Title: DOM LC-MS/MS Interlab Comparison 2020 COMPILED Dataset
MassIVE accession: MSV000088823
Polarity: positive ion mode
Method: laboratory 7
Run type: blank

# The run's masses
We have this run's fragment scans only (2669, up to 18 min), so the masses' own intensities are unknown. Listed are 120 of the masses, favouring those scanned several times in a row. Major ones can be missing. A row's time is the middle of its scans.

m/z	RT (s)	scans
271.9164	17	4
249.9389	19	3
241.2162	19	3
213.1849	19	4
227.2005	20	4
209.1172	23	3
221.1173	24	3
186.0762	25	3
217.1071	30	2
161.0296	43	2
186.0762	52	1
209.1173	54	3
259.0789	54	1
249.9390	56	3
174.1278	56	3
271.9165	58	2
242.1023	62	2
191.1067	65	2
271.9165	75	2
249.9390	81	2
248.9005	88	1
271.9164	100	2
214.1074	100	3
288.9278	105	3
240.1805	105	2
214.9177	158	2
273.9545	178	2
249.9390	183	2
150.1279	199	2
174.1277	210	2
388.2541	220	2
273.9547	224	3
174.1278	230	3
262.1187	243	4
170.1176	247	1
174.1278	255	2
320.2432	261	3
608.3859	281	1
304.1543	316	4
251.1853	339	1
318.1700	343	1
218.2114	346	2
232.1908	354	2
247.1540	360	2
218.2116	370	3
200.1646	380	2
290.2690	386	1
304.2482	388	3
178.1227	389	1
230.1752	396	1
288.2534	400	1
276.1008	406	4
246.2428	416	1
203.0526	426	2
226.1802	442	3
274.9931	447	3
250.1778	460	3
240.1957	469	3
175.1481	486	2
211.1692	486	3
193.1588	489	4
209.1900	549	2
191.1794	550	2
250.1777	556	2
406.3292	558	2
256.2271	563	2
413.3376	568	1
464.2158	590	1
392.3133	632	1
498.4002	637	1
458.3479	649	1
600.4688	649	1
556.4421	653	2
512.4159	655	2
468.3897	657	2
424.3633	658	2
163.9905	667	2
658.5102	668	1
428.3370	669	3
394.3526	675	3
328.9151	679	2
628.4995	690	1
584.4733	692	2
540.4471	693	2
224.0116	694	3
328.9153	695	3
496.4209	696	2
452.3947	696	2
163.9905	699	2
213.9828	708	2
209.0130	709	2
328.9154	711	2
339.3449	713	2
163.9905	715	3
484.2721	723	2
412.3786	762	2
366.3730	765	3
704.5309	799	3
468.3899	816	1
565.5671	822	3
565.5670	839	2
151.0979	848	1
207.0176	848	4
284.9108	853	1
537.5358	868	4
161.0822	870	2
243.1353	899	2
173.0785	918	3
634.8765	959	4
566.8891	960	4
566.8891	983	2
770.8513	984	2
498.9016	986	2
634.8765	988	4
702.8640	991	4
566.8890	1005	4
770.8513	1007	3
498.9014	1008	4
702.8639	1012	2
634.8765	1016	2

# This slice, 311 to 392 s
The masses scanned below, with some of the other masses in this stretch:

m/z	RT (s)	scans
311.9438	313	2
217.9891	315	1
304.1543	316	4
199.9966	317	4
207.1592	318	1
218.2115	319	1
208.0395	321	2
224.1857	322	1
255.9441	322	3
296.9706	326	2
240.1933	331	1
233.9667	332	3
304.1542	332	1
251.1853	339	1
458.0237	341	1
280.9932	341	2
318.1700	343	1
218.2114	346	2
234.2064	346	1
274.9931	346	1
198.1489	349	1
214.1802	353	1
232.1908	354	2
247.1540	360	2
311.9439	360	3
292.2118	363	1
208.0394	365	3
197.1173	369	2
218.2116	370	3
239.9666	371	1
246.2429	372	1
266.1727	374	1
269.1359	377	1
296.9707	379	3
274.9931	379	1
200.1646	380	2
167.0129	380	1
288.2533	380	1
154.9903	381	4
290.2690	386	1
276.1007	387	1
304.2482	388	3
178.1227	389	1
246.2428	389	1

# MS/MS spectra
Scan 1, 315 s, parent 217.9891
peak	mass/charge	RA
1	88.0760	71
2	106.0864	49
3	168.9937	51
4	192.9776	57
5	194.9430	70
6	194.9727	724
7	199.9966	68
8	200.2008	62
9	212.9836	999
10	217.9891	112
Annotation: Likely inorganic or metal-containing ion.

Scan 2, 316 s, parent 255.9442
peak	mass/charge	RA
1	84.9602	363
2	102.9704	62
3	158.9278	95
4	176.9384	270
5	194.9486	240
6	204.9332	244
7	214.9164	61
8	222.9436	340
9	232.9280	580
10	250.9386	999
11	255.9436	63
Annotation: Likely inorganic or metal-containing ion.

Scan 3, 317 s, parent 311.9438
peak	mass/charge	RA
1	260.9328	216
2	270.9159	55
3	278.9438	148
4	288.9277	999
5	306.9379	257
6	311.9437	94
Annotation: Likely inorganic or metal-containing ion.

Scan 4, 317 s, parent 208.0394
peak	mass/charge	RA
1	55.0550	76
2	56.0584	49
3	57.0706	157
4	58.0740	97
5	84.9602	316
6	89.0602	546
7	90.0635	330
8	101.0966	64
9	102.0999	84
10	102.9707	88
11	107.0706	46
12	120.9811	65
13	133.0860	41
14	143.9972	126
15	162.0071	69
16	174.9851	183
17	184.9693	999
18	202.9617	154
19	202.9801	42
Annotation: Likely inorganic or metal-containing ion. A better scan would help confirm this.

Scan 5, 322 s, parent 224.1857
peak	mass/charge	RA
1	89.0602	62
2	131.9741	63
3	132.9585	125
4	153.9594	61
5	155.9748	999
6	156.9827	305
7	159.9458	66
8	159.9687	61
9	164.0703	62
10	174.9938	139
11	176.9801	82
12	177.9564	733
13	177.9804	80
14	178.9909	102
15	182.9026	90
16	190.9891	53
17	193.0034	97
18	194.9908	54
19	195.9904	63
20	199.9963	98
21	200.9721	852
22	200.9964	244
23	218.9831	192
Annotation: The ion is C10H26NO4+. A better scan would help confirm this. Much of the strong signal is not assigned to this ion.

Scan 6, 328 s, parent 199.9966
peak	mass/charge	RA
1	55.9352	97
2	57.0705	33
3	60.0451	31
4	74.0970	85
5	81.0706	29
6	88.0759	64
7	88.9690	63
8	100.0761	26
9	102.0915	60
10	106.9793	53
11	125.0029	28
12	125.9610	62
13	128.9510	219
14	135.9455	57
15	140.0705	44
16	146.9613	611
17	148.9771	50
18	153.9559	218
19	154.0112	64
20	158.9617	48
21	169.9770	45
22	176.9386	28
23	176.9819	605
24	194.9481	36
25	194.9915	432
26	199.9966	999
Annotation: Reads as iron adduct ion (FeC2H9N4O2Na+).

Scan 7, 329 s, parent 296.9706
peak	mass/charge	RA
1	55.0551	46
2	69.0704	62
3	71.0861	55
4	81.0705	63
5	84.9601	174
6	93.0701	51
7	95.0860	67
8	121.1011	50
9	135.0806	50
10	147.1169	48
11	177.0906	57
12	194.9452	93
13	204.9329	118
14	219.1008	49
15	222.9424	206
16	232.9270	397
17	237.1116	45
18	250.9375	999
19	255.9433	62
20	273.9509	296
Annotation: Likely inorganic or metal-containing ion.

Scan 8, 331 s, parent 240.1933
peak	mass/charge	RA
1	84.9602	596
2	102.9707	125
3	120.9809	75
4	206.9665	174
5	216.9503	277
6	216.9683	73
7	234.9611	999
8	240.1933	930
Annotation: Likely inorganic or metal-containing ion.

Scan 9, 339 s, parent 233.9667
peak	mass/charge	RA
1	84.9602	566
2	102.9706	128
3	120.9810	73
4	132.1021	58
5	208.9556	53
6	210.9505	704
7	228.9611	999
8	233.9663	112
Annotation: Likely inorganic or metal-containing ion.

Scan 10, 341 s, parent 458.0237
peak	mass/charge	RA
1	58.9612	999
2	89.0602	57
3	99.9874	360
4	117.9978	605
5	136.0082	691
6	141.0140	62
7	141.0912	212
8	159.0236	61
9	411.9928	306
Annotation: Low-mass fragments fit 141.0912 C8H13O2+, 89.0602 C4H9O2+.

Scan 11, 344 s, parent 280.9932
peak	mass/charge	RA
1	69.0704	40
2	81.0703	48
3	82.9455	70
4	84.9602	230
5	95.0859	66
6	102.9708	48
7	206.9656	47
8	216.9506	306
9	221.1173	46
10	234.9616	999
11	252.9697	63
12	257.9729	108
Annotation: Likely inorganic or metal-containing ion.

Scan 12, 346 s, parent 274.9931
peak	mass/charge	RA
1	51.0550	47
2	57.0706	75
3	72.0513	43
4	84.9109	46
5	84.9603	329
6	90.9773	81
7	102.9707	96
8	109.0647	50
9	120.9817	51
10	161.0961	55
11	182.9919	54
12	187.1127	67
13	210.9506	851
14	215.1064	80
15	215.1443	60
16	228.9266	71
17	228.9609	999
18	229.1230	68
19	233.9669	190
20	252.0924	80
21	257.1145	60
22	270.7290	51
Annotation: Likely inorganic or metal-containing ion.

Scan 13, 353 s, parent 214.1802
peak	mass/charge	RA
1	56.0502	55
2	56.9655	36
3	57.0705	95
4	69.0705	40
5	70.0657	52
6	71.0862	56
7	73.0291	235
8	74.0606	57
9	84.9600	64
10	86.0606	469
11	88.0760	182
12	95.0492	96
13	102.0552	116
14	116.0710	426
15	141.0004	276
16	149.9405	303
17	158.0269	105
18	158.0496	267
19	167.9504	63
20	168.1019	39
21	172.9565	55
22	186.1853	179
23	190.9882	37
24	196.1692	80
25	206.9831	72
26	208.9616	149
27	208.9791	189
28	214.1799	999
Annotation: Precursor loses H2O to 196.1692, CO to 186.1853. Ion C12H24NO2+, likely [M+H]+ of C12H23NO2; structure open.

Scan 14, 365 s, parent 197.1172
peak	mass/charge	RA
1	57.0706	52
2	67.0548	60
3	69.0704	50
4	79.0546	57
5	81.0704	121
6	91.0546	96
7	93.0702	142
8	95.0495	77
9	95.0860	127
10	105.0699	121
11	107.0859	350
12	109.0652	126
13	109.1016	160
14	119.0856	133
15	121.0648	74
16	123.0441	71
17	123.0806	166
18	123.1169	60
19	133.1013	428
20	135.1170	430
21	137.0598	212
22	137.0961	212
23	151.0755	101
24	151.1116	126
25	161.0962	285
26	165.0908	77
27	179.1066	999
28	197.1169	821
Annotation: Precursor loses H2O to 179.1066, 2 H2O to 161.0962, C2H4O2 to 137.0961, CH2O2 + H2O to 133.1013. Likely Loliolide, CC1(C)CC(O)CC2(C)OC(=O)C=C12 (C11H16O3, [M+H]+). Likely class: Benzofurans.
Candidates for C11H16O3 [M+H]+, with the chance of each:
  Loliolide, CC1(C)CC(O)CC2(C)OC(=O)C=C12 0.83
  other 0.17

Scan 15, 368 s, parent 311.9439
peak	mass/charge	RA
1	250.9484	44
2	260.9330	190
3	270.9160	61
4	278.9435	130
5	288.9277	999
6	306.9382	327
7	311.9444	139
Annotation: Likely inorganic or metal-containing ion.

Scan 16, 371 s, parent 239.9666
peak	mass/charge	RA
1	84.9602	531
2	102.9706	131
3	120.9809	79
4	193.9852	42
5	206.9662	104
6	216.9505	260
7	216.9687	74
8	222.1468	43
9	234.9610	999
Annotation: Likely inorganic or metal-containing ion.

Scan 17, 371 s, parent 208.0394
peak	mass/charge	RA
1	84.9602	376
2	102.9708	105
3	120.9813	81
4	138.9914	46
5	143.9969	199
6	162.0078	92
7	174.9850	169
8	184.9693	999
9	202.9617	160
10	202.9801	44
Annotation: Likely inorganic or metal-containing ion.

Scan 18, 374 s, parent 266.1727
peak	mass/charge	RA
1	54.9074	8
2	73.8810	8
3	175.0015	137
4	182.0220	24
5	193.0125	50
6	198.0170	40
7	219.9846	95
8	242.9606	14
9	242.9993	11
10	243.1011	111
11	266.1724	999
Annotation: The ion is C13H25NNaO3+. This ion alone may not settle the call.

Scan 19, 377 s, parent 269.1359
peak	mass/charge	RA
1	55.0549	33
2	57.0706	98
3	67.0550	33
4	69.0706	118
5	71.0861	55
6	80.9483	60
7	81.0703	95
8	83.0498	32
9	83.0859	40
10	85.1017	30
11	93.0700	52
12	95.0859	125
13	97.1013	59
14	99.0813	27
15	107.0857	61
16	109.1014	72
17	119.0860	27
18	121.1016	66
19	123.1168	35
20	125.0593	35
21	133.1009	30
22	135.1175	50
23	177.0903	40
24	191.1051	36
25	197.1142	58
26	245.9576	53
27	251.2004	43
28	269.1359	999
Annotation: Tentative composition C12H22NaO5+. This ion alone may not settle the call.

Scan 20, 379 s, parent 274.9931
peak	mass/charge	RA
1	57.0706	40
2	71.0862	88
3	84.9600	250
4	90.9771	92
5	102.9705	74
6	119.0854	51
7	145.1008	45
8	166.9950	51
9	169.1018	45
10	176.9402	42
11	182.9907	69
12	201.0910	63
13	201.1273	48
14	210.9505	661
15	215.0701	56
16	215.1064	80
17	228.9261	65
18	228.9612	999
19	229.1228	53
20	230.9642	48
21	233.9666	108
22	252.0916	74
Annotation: Likely inorganic or metal-containing ion.

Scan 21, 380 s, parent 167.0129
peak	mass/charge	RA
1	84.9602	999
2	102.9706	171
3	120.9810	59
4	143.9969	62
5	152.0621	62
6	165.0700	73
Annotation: Likely inorganic or metal-containing ion.

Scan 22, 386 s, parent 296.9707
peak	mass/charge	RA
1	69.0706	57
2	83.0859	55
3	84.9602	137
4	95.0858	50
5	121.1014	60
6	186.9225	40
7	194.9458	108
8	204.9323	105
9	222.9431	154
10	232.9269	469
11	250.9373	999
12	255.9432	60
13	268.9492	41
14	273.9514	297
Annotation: Likely inorganic or metal-containing ion.

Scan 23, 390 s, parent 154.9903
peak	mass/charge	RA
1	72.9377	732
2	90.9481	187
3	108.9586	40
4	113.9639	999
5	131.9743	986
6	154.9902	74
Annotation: Likely inorganic or metal-containing ion.

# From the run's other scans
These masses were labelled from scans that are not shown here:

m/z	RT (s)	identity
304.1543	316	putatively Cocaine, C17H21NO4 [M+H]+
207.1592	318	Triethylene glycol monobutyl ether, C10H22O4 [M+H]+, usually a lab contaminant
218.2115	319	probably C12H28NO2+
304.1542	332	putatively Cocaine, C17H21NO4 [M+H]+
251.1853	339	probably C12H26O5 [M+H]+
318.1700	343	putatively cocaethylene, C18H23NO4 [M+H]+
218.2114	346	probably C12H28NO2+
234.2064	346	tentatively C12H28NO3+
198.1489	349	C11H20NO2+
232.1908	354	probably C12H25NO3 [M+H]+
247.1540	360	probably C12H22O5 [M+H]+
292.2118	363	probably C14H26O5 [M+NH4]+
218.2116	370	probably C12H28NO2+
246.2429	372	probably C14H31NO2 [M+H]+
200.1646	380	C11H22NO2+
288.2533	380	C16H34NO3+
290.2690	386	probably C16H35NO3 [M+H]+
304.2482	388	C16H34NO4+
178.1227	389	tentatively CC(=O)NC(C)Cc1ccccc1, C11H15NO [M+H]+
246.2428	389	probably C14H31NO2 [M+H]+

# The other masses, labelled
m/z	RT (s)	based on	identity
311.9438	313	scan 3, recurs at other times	probably an inorganic or metal-containing ion (perhaps background, or a peak's tail)
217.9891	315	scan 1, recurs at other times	probably an inorganic or metal-containing ion (perhaps background, or a peak's tail)
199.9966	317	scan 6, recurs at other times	probably an iron adduct ion (perhaps background, or a peak's tail)
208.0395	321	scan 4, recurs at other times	probably an inorganic or metal-containing ion (perhaps background, or a peak's tail)
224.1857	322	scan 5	probably C10H26NO4+ (the spectrum may be mixed)
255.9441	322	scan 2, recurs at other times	probably an inorganic or metal-containing ion (perhaps background, or a peak's tail)
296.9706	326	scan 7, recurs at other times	probably an inorganic or metal-containing ion (perhaps background, or a peak's tail)
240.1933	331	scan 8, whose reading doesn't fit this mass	unassigned
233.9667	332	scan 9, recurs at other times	probably an inorganic or metal-containing ion (perhaps background, or a peak's tail)
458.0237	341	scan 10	unassigned
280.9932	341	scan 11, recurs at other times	probably an inorganic or metal-containing ion (perhaps background, or a peak's tail)
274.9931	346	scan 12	probably an inorganic or metal-containing ion
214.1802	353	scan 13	probably C12H23NO2 [M+H]+
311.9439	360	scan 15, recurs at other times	probably an inorganic or metal-containing ion (perhaps background, or a peak's tail)
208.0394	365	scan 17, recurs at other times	probably an inorganic or metal-containing ion (perhaps background, or a peak's tail)
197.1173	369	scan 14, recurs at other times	likely Loliolide, C11H16O3 [M+H]+ (perhaps background, or a peak's tail)
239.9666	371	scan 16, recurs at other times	probably an inorganic or metal-containing ion (perhaps background, or a peak's tail)
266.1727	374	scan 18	probably C13H25NNaO3+
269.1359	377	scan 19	tentatively C12H22NaO5+
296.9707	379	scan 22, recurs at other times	probably an inorganic or metal-containing ion (perhaps background, or a peak's tail)
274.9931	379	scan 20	probably an inorganic or metal-containing ion
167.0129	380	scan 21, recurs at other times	probably an inorganic or metal-containing ion (perhaps background, or a peak's tail)
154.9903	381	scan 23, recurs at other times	probably an inorganic or metal-containing ion (perhaps background, or a peak's tail)
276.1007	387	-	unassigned